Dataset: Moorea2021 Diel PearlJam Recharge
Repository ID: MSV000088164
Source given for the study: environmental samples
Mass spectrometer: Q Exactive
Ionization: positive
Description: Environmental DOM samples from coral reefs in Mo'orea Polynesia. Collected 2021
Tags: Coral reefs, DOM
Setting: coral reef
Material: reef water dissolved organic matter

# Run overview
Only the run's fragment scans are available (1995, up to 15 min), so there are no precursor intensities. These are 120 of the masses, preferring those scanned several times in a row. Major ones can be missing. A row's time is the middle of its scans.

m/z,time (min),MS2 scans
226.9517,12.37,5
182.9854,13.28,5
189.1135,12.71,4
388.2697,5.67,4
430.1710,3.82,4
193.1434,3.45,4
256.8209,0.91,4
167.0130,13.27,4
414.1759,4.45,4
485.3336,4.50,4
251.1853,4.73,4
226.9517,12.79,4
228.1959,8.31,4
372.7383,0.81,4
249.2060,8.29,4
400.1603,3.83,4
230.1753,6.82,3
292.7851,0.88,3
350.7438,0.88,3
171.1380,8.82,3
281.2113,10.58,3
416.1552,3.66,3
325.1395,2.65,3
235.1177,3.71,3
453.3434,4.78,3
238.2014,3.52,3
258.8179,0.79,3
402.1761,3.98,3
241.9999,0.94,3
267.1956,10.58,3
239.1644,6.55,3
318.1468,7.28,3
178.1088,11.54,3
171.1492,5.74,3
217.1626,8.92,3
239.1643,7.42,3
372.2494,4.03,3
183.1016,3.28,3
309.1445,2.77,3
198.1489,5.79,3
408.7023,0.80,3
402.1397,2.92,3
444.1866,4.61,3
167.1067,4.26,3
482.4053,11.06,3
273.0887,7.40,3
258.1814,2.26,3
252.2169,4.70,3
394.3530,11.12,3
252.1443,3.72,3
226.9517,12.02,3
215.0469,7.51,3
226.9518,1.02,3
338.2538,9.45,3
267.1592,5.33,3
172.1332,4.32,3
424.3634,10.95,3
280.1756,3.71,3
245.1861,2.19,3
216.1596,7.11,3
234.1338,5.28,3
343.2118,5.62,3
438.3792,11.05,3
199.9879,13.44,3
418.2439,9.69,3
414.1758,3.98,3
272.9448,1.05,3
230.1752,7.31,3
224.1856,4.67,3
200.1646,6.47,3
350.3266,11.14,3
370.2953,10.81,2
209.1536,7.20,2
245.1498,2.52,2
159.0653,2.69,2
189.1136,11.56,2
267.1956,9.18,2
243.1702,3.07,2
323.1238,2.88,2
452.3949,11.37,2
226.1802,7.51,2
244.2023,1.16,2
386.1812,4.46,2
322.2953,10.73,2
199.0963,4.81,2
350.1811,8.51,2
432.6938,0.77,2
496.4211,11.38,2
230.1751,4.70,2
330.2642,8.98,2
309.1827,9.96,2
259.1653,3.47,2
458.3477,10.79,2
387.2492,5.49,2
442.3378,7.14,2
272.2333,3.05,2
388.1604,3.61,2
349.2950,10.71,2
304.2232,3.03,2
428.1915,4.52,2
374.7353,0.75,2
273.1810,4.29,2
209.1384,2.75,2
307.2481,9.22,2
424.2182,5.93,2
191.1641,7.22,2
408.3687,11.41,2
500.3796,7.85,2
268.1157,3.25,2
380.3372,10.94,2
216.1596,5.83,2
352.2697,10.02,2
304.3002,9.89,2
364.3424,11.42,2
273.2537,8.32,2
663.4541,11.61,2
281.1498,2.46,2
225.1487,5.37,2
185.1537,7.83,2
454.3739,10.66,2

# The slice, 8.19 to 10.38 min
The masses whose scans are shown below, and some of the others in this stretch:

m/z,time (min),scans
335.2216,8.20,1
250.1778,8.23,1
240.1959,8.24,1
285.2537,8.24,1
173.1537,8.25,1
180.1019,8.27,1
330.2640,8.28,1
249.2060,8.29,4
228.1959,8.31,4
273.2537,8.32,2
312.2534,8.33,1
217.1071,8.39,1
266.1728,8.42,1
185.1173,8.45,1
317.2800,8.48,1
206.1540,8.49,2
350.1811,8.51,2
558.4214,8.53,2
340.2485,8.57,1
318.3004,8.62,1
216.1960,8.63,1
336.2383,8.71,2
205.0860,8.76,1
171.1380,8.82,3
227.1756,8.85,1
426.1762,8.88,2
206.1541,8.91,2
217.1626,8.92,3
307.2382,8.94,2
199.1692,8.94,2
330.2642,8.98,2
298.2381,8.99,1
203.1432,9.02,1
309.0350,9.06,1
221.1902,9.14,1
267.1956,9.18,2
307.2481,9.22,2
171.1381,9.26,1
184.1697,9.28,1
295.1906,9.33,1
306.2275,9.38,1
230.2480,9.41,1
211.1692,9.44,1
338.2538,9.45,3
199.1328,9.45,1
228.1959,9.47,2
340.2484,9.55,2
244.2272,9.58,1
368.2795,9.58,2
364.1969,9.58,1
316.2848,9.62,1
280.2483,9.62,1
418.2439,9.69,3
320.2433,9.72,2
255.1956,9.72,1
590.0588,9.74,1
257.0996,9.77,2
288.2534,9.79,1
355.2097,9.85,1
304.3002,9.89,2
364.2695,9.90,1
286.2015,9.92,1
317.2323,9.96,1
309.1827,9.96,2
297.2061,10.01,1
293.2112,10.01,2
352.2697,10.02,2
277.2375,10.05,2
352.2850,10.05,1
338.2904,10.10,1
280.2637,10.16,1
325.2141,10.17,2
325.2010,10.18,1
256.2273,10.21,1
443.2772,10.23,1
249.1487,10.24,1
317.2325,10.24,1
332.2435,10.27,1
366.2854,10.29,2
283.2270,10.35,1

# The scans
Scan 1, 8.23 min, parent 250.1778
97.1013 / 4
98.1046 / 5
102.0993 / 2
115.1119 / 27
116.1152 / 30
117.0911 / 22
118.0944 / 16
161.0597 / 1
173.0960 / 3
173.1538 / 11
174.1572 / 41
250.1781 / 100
The ion is C13H25NNaO2+. Another ion of the same compound would help confirm this.

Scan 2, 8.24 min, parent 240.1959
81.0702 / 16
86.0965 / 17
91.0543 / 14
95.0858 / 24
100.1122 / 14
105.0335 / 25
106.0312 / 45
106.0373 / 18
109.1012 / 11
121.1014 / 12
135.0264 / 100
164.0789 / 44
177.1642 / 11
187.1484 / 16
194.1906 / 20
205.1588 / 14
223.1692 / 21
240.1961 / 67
The ion is C14H26NO2+. (p = 0.98).
Annotated peaks: m/z 81.0702 C6H9+; m/z 86.0965 C5H12N+; m/z 91.0543 C7H7+; m/z 95.0858 C7H11+; m/z 100.1122 C6H14N+; m/z 105.0335 C7H5O+; m/z 109.1012 C8H13+; m/z 121.1014 C9H13+; m/z 177.1642 C13H21+ loss of CH5NO2; m/z 187.1484 C14H19+ loss of 2 H2O + NH3; m/z 194.1906 C13H24N+ loss of CH2O2; m/z 205.1588 C14H21O+ loss of H2O + NH3; m/z 223.1692 C14H23O2+ loss of NH3; m/z 240.1961 C14H26NO2+ (precursor)

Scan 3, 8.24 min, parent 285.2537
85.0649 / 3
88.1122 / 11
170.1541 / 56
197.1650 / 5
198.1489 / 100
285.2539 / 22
Tentatively N,N'-dipentylhexanediamide, CCCCCNC(=O)CCCCC(=O)NCCCCC (C16H32N2O2, [M+H]+). (p = 0.59). Likely class: Fatty Acyls.
Possible structures for C16H32N2O2 [M+H]+ (probability): N,N'-dipentylhexanediamide, CCCCCNC(=O)CCCCC(=O)NCCCCC 59%; N,N'-bis(3-methylbutyl)hexanediamide, CC(C)CCNC(=O)CCCCC(=O)NCCC(C)C 6%; none of these 35%
Annotated peaks: m/z 88.1122 C5H14N+; m/z 170.1541 C10H20NO+; m/z 197.1650 C11H21N2O+ loss of C5H12O; m/z 198.1489 C11H20NO2+ loss of C5H13N; m/z 285.2539 C16H33N2O2+ (precursor)

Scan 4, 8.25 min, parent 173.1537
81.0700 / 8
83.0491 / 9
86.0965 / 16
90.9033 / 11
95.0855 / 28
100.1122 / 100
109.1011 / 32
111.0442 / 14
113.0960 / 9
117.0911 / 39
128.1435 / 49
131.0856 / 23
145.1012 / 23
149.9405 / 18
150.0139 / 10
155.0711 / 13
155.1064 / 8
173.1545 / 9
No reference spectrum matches. Formula: undetermined. Mass differences fit C4H8 to 117.0911. Small ions: 128.1435 C8H18N+, 117.0911 C6H13O2+, 113.0960 C7H13O+, 100.1122 C6H14N+.

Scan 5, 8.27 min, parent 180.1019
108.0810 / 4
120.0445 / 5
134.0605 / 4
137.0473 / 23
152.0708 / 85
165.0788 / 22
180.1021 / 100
Tentatively ethyl 4-(methylamino)benzoate, CCOC(=O)c1ccc(NC)cc1 (C10H13NO2, [M+H]+). (p = 0.54). Likely class: Benzene and substituted derivatives.
Possible structures for C10H13NO2 [M+H]+ (probability): ethyl 4-(methylamino)benzoate, CCOC(=O)c1ccc(NC)cc1 54%; none of these 46%
Annotated peaks: m/z 108.0810 C7H10N+ loss of C3H4O2; m/z 120.0445 C7H6NO+ loss of C3H8O; m/z 134.0605 C8H8NO+ loss of C2H6O; m/z 137.0473 C7H7NO2+•; m/z 152.0708 C8H10NO2+ loss of C2H4; m/z 165.0788 C9H11NO2+•; m/z 180.1021 C10H14NO2+ (precursor)

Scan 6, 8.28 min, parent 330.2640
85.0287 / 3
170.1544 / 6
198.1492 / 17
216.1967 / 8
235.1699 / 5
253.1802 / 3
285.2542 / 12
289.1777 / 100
Best ion formula, uncertain: C18H36NO4+. Much of the strong signal is not assigned to this ion.

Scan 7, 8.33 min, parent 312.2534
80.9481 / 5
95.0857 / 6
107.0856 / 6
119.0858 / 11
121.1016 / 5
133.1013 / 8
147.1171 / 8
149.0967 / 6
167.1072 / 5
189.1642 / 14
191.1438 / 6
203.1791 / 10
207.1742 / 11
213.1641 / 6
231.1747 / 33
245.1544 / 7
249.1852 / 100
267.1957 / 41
Likely formula C18H30O3 ([M+NH4]+, ion C18H34NO3+). (p = 0.86).
Annotated peaks: m/z 95.0857 C7H11+; m/z 107.0856 C8H11+; m/z 119.0858 C9H11+; m/z 121.1016 C9H13+; m/z 133.1013 C10H13+; m/z 147.1171 C11H15+; m/z 149.0967 C10H13O+; m/z 167.1072 C10H15O2+; m/z 203.1791 C15H23+; m/z 207.1742 C14H23O+; m/z 213.1641 C16H21+; m/z 231.1747 C16H23O+; m/z 249.1852 C16H25O2+; m/z 267.1957 C16H27O3+ loss of C2H7N

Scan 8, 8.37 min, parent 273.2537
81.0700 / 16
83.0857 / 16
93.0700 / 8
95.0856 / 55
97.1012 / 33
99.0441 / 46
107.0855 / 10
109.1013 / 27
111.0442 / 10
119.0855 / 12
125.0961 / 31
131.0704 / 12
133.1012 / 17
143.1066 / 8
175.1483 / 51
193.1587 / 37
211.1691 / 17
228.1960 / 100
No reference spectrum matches. Candidate ion formulas, none certain: C15H33N2O2+, score 0.22. Mass differences fit C2H7N to 228.1960. Small ions: 143.1066 C8H15O2+, 109.1013 C8H13+, 97.1012 C7H13+, 95.0856 C7H11+, 83.0857 C6H11+, 81.0700 C6H9+.

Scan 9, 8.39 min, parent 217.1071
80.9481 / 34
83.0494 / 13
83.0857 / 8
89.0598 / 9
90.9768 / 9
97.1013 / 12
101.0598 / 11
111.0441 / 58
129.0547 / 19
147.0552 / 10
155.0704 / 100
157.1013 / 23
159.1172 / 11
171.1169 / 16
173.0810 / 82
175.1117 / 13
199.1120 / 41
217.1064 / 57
Likely formula C10H16O5 ([M+H]+, ion C10H17O5+). (p = 0.75).
Annotated peaks: m/z 83.0494 C5H7O+; m/z 83.0857 C6H11+; m/z 89.0598 C4H9O2+; m/z 97.1013 C7H13+; m/z 101.0598 C5H9O2+; m/z 111.0441 C6H7O2+; m/z 129.0547 C6H9O3+ loss of C4H8O2; m/z 155.0704 C8H11O3+ loss of C2H6O2; m/z 173.0810 C8H13O4+ loss of C2H4O; m/z 217.1064 C10H17O5+ (precursor)

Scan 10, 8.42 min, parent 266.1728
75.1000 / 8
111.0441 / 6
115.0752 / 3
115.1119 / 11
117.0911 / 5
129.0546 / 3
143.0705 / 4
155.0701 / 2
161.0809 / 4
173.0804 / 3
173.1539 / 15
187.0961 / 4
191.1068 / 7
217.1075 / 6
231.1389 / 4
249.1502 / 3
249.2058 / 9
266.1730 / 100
Likely formula C13H25NO3 ([M+Na]+, ion C13H25NNaO3+). Another ion of the same compound would help confirm this. (p = 0.82).
Annotated peaks: m/z 111.0441 C6H7O2+; m/z 115.0752 C6H11O2+; m/z 115.1119 C7H15O+; m/z 117.0911 C6H13O2+; m/z 129.0546 C6H9O3+; m/z 143.0705 C7H11O3+; m/z 155.0701 C8H11O3+; m/z 173.1539 C10H21O2+ loss of C3H4NNaO; m/z 266.1730 C13H25NNaO3+ (precursor)

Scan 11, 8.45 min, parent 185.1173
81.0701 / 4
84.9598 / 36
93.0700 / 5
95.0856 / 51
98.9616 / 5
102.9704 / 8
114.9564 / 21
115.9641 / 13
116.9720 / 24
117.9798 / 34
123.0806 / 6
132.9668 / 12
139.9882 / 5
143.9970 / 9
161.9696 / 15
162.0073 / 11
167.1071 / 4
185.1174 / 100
Best ion formula, uncertain: C10H17O3+. A better scan would help confirm this. Much of the strong signal is not assigned to this ion.

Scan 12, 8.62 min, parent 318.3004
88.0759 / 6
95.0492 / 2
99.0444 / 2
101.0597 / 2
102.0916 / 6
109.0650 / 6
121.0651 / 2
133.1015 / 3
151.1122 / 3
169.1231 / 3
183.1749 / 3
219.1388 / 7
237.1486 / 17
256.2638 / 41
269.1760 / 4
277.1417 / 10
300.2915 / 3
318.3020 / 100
The ion is C18H40NO3+. (p = 0.98).
Annotated peaks: m/z 95.0492 C6H7O+; m/z 99.0444 C5H7O2+; m/z 101.0597 C5H9O2+; m/z 109.0650 C7H9O+; m/z 133.1015 C10H13+; m/z 151.1122 C10H15O+; m/z 169.1231 C10H17O2+; m/z 256.2638 C16H34NO+ loss of C2H6O2; m/z 318.3020 C18H40NO3+ (precursor)

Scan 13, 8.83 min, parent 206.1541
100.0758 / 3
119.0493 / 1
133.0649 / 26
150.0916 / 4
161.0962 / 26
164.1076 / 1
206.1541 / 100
Likely formula C13H19NO ([M+H]+, ion C13H20NO+). (p = 0.98).
Annotated peaks: m/z 100.0758 C5H10NO+; m/z 119.0493 C8H7O+ loss of C5H13N; m/z 133.0649 C9H9O+ loss of C4H11N; m/z 150.0916 C9H12NO+ loss of C4H8; m/z 161.0962 C11H13O+ loss of C2H7N; m/z 206.1541 C13H20NO+ (precursor)

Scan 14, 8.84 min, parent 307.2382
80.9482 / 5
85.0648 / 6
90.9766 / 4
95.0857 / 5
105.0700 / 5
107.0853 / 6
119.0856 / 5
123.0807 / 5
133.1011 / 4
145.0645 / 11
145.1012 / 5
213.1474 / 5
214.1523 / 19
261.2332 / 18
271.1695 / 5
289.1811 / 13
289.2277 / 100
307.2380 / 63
The ion is C18H31N2O2+. (p = 0.98).
Annotated peaks: m/z 85.0648 C5H9O+; m/z 95.0857 C7H11+; m/z 105.0700 C8H9+; m/z 107.0853 C8H11+; m/z 119.0856 C9H11+; m/z 123.0807 C8H11O+; m/z 133.1011 C10H13+; m/z 145.0645 C10H9O+; m/z 145.1012 C11H13+; m/z 261.2332 C17H29N2+ loss of CH2O2; m/z 289.2277 C18H29N2O+ loss of H2O; m/z 307.2380 C18H31N2O2+ (precursor)

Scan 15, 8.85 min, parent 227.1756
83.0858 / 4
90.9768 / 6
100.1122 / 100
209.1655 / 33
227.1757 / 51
The ion is C12H23N2O2+. (p = 1.00).
Annotated peaks: m/z 100.1122 C6H14N+; m/z 209.1655 C12H21N2O+ loss of H2O; m/z 227.1757 C12H23N2O2+ (precursor)

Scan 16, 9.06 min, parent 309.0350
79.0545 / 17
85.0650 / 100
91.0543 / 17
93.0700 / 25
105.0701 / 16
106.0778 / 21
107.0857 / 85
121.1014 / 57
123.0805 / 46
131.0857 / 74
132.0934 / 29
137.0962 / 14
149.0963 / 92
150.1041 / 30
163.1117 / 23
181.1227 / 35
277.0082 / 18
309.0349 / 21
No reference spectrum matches. Candidate ion formulas, none certain: C12H14BrN4O+, score 0.35; C15H14ClO3S+, score 0.10. Mass differences fit CH4O to 277.0082. Small ions: 107.0857 C8H11+, 105.0701 C8H9+, 93.0700 C7H9+, 91.0543 C7H7+, 85.0650 C5H9O+, 79.0545 C6H7+.

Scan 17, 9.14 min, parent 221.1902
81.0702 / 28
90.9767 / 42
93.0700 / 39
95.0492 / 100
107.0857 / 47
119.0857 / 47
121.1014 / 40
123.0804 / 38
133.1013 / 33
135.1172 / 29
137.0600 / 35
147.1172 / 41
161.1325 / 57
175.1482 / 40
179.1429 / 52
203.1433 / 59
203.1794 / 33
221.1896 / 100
The ion is C15H25O+. (p = 1.00).
Annotated peaks: m/z 81.0702 C6H9+; m/z 93.0700 C7H9+; m/z 95.0492 C6H7O+; m/z 107.0857 C8H11+; m/z 119.0857 C9H11+; m/z 121.1014 C9H13+; m/z 123.0804 C8H11O+ loss of C7H14; m/z 133.1013 C10H13+ loss of C5H12O; m/z 135.1172 C10H15+ loss of C5H10O; m/z 147.1172 C11H15+ loss of C4H10O; m/z 161.1325 C12H17+ loss of C3H8O; m/z 175.1482 C13H19+ loss of C2H6O; m/z 179.1429 C12H19O+ loss of C3H6; m/z 203.1794 C15H23+ loss of H2O; m/z 221.1896 C15H25O+ (precursor)

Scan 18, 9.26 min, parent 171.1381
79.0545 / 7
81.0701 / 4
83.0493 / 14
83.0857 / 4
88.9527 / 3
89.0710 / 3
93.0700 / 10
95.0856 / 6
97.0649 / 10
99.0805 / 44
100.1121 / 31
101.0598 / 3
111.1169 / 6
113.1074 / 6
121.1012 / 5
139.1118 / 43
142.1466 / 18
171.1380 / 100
Likely formula C10H18O2 ([M+H]+, ion C10H19O2+). (p = 0.96).
Annotated peaks: m/z 79.0545 C6H7+; m/z 81.0701 C6H9+ loss of C4H10O2; m/z 83.0493 C5H7O+ loss of C5H12O; m/z 83.0857 C6H11+ loss of C4H8O2; m/z 93.0700 C7H9+; m/z 95.0856 C7H11+ loss of C3H8O2; m/z 97.0649 C6H9O+ loss of C4H10O; m/z 99.0805 C6H11O+ loss of C4H8O; m/z 101.0598 C5H9O2+ loss of C5H10; m/z 111.1169 C8H15+ loss of C2H4O2; m/z 121.1012 C9H13+; m/z 139.1118 C9H15O+ loss of CH4O; m/z 171.1380 C10H19O2+ (precursor)

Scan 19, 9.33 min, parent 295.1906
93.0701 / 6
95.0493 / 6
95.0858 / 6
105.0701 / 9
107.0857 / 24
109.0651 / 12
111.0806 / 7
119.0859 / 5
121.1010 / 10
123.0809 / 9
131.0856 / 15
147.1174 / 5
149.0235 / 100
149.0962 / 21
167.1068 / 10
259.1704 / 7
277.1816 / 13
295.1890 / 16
The ion is C17H27O4+. (p = 1.00).
Annotated peaks: m/z 93.0701 C7H9+; m/z 95.0493 C6H7O+; m/z 95.0858 C7H11+; m/z 105.0701 C8H9+; m/z 107.0857 C8H11+; m/z 109.0651 C7H9O+; m/z 111.0806 C7H11O+; m/z 119.0859 C9H11+; m/z 121.1010 C9H13+; m/z 123.0809 C8H11O+; m/z 131.0856 C10H11+; m/z 147.1174 C11H15+; m/z 149.0235 C8H5O3+; m/z 149.0962 C10H13O+; m/z 167.1068 C10H15O2+; m/z 259.1704 C17H23O2+ loss of 2 H2O; m/z 295.1890 C17H27O4+ (precursor)

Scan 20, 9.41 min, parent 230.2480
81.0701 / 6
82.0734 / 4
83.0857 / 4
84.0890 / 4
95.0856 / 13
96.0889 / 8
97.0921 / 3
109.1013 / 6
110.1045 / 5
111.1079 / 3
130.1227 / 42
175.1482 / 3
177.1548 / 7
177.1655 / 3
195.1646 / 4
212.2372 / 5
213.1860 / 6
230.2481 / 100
The ion is C14H32NO+. (p = 0.99).
Annotated peaks: m/z 81.0701 C6H9+; m/z 83.0857 C6H11+; m/z 95.0856 C7H11+; m/z 109.1013 C8H13+; m/z 130.1227 C7H16NO+; m/z 212.2372 C14H30N+ loss of H2O; m/z 230.2481 C14H32NO+ (precursor)

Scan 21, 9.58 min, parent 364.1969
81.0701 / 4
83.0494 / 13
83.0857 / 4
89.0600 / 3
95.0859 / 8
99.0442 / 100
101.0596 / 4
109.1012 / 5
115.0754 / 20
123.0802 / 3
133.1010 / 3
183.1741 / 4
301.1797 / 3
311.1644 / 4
Best ion formula, uncertain: C16H30NO8+. (p = 0.81).
Annotated peaks: m/z 81.0701 C6H9+; m/z 83.0494 C5H7O+; m/z 95.0859 C7H11+; m/z 99.0442 C5H7O2+; m/z 109.1012 C8H13+; m/z 115.0754 C6H11O2+; m/z 183.1741 C12H23O+

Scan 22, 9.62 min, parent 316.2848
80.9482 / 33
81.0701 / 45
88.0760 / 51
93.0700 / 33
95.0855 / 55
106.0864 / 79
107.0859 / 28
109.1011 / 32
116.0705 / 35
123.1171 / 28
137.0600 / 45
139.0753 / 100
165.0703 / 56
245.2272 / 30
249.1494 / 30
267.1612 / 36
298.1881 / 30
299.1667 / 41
The ion is C18H38NO3+. (p = 0.99).
Annotated peaks: m/z 81.0701 C6H9+; m/z 93.0700 C7H9+; m/z 95.0855 C7H11+; m/z 107.0859 C8H11+; m/z 109.1011 C8H13+; m/z 123.1171 C9H15+; m/z 139.0753 C8H11O2+; m/z 245.2272 C18H29+

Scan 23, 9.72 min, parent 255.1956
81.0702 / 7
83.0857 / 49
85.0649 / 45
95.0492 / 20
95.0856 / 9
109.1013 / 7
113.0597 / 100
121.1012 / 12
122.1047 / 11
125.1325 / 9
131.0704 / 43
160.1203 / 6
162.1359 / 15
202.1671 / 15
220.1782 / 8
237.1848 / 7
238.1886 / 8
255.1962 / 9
The ion is C15H27O3+. (p = 1.00).
Annotated peaks: m/z 81.0702 C6H9+; m/z 83.0857 C6H11+; m/z 85.0649 C5H9O+; m/z 95.0492 C6H7O+; m/z 95.0856 C7H11+; m/z 109.1013 C8H13+; m/z 113.0597 C6H9O2+; m/z 121.1012 C9H13+; m/z 125.1325 C9H17+; m/z 131.0704 C6H11O3+; m/z 237.1848 C15H25O2+ loss of H2O; m/z 255.1962 C15H27O3+ (precursor)

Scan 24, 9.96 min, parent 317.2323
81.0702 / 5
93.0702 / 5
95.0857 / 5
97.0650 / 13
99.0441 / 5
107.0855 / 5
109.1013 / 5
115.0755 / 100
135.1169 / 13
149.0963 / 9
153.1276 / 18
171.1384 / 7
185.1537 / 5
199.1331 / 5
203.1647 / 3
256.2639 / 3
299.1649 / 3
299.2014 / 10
Likely formula C17H32O5 ([M+H]+, ion C17H33O5+). (p = 0.98).
Annotated peaks: m/z 81.0702 C6H9+; m/z 93.0702 C7H9+; m/z 95.0857 C7H11+; m/z 97.0650 C6H9O+; m/z 99.0441 C5H7O2+; m/z 107.0855 C8H11+; m/z 109.1013 C8H13+; m/z 115.0755 C6H11O2+; m/z 135.1169 C10H15+; m/z 149.0963 C10H13O+; m/z 153.1276 C10H17O+; m/z 171.1384 C10H19O2+; m/z 185.1537 C11H21O2+; m/z 199.1331 C11H19O3+

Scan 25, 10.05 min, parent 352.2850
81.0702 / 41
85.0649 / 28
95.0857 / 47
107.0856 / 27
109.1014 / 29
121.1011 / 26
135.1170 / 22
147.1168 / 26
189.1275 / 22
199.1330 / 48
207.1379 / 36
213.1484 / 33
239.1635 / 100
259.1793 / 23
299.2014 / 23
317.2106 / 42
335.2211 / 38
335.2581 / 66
The ion is C21H38NO3+. (p = 1.00).
Annotated peaks: m/z 81.0702 C6H9+; m/z 85.0649 C5H9O+; m/z 95.0857 C7H11+; m/z 107.0856 C8H11+; m/z 109.1014 C8H13+; m/z 121.1011 C9H13+; m/z 135.1170 C10H15+; m/z 147.1168 C11H15+; m/z 189.1275 C13H17O+; m/z 199.1330 C11H19O3+; m/z 207.1379 C13H19O2+; m/z 213.1484 C12H21O3+; m/z 239.1635 C14H23O3+; m/z 335.2581 C21H35O3+ loss of NH3

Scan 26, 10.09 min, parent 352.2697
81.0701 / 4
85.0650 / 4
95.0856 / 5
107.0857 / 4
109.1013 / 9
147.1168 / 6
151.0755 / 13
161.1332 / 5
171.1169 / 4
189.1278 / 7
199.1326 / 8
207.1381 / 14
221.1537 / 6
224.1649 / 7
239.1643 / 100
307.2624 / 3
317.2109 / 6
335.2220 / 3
Best ion formula, uncertain: C17H38NO6+. Another ion of the same compound would help confirm this. (p = 0.77).
Annotated peaks: m/z 85.0650 C5H9O+; m/z 95.0856 C7H11+; m/z 109.1013 C8H13+; m/z 147.1168 C11H15+; m/z 151.0755 C9H11O2+; m/z 161.1332 C12H17+; m/z 189.1278 C13H17O+; m/z 221.1537 C14H21O2+; m/z 239.1643 C14H23O3+

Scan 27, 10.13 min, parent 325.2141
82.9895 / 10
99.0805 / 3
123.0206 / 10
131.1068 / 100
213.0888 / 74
Best ion formula, uncertain: C15H34O5P+. (p = 0.78).
Annotated peaks: m/z 82.9895 H4O3P+; m/z 123.0206 C3H8O3P+; m/z 131.1068 C7H15O2+; m/z 213.0888 C7H18O5P+

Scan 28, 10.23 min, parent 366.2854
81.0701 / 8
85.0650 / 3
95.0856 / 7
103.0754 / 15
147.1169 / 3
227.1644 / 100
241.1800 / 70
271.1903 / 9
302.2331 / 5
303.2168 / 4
Best ion formula, uncertain: C18H40NO6+. Another ion of the same compound would help confirm this. Much of the strong signal is not assigned to this ion.

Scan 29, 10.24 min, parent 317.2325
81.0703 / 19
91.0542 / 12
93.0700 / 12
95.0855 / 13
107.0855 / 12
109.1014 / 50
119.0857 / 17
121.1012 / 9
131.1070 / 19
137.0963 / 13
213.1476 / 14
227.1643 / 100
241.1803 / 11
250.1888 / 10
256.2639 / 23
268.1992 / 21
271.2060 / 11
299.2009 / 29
Best ion formula, uncertain: C17H33O5+. (p = 0.88).
Annotated peaks: m/z 81.0703 C6H9+; m/z 91.0542 C7H7+; m/z 93.0700 C7H9+; m/z 95.0855 C7H11+; m/z 107.0855 C8H11+; m/z 109.1014 C8H13+; m/z 119.0857 C9H11+; m/z 121.1012 C9H13+; m/z 131.1070 C7H15O2+; m/z 137.0963 C9H13O+; m/z 227.1643 C13H23O3+ loss of C4H10O2; m/z 241.1803 C14H25O3+ loss of C3H8O2

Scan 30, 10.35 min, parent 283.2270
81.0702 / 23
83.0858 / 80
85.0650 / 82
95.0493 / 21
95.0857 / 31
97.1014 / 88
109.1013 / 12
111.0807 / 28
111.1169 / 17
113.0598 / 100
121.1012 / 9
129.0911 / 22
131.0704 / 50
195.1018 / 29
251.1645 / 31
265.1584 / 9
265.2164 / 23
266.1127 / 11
The ion is C17H31O3+. (p = 0.99).
Annotated peaks: m/z 81.0702 C6H9+; m/z 83.0858 C6H11+; m/z 85.0650 C5H9O+; m/z 95.0493 C6H7O+; m/z 95.0857 C7H11+; m/z 97.1014 C7H13+; m/z 109.1013 C8H13+; m/z 111.0807 C7H11O+; m/z 111.1169 C8H15+; m/z 113.0598 C6H9O2+; m/z 121.1012 C9H13+; m/z 129.0911 C7H13O2+; m/z 131.0704 C6H11O3+; m/z 265.2164 C17H29O2+ loss of H2O

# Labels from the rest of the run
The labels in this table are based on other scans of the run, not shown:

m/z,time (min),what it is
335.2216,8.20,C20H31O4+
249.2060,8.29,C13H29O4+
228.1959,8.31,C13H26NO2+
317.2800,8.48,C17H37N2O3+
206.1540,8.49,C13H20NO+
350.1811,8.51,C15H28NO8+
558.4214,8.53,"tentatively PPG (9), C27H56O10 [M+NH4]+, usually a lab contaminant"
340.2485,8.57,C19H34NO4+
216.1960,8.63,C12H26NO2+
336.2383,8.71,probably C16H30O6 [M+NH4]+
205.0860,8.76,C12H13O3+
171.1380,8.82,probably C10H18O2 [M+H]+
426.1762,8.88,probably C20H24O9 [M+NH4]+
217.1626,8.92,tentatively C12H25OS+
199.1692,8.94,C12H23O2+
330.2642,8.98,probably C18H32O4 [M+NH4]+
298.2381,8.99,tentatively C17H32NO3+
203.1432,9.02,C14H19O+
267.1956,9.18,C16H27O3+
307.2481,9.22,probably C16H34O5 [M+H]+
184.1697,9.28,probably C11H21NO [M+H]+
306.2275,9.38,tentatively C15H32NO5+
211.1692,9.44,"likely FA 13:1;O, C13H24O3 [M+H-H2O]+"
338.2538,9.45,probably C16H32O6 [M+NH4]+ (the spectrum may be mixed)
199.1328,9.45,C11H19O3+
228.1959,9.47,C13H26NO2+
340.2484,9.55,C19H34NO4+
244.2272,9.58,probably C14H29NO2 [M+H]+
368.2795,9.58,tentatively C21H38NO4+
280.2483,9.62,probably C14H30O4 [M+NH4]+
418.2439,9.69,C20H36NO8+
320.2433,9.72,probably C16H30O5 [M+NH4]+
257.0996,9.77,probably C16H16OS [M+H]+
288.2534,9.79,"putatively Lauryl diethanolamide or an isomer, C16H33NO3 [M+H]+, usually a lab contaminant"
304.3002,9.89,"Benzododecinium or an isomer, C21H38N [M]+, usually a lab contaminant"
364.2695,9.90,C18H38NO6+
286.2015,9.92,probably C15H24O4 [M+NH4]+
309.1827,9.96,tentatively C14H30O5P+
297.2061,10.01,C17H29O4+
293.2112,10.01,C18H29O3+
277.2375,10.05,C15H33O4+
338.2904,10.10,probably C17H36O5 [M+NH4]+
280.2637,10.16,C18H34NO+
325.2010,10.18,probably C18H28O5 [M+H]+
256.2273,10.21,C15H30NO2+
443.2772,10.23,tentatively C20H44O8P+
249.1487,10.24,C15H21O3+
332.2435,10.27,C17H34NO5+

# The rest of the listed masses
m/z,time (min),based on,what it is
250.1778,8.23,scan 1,probably C13H25NNaO2+
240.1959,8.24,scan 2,C14H26NO2+
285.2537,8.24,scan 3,"tentatively N,N'-dipentylhexanediamide, C16H32N2O2 [M+H]+, usually a lab contaminant"
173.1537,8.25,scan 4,unknown
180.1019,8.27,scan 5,"tentatively ethyl 4-(methylamino)benzoate, C10H13NO2 [M+H]+"
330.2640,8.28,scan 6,tentatively C18H36NO4+ (the spectrum may be mixed)
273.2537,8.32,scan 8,unknown
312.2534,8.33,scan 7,probably C18H30O3 [M+NH4]+
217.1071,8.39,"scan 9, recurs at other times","probably C10H16O5 [M+H]+ (perhaps background, or a peak's tail)"
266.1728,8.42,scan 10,probably C13H25NO3 [M+Na]+
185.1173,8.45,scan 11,tentatively C10H17O3+ (the spectrum may be mixed)
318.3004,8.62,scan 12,C18H40NO3+
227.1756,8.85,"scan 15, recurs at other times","C12H23N2O2+ (perhaps background, or a peak's tail)"
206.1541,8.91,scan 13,probably C13H19NO [M+H]+
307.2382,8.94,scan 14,C18H31N2O2+
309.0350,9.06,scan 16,unknown
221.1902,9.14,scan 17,C15H25O+
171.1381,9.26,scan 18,probably C10H18O2 [M+H]+
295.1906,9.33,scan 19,C17H27O4+
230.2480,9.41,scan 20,C14H32NO+
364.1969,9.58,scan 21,tentatively C16H30NO8+
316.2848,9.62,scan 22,C18H38NO3+
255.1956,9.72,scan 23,C15H27O3+
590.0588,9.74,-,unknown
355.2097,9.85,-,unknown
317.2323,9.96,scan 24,probably C17H32O5 [M+H]+
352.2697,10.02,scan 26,tentatively C17H38NO6+
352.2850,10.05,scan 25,C21H38NO3+
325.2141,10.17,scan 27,tentatively C15H34O5P+
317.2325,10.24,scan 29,tentatively C17H33O5+
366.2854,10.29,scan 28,tentatively C18H40NO6+ (the spectrum may be mixed)
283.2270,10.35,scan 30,C17H31O3+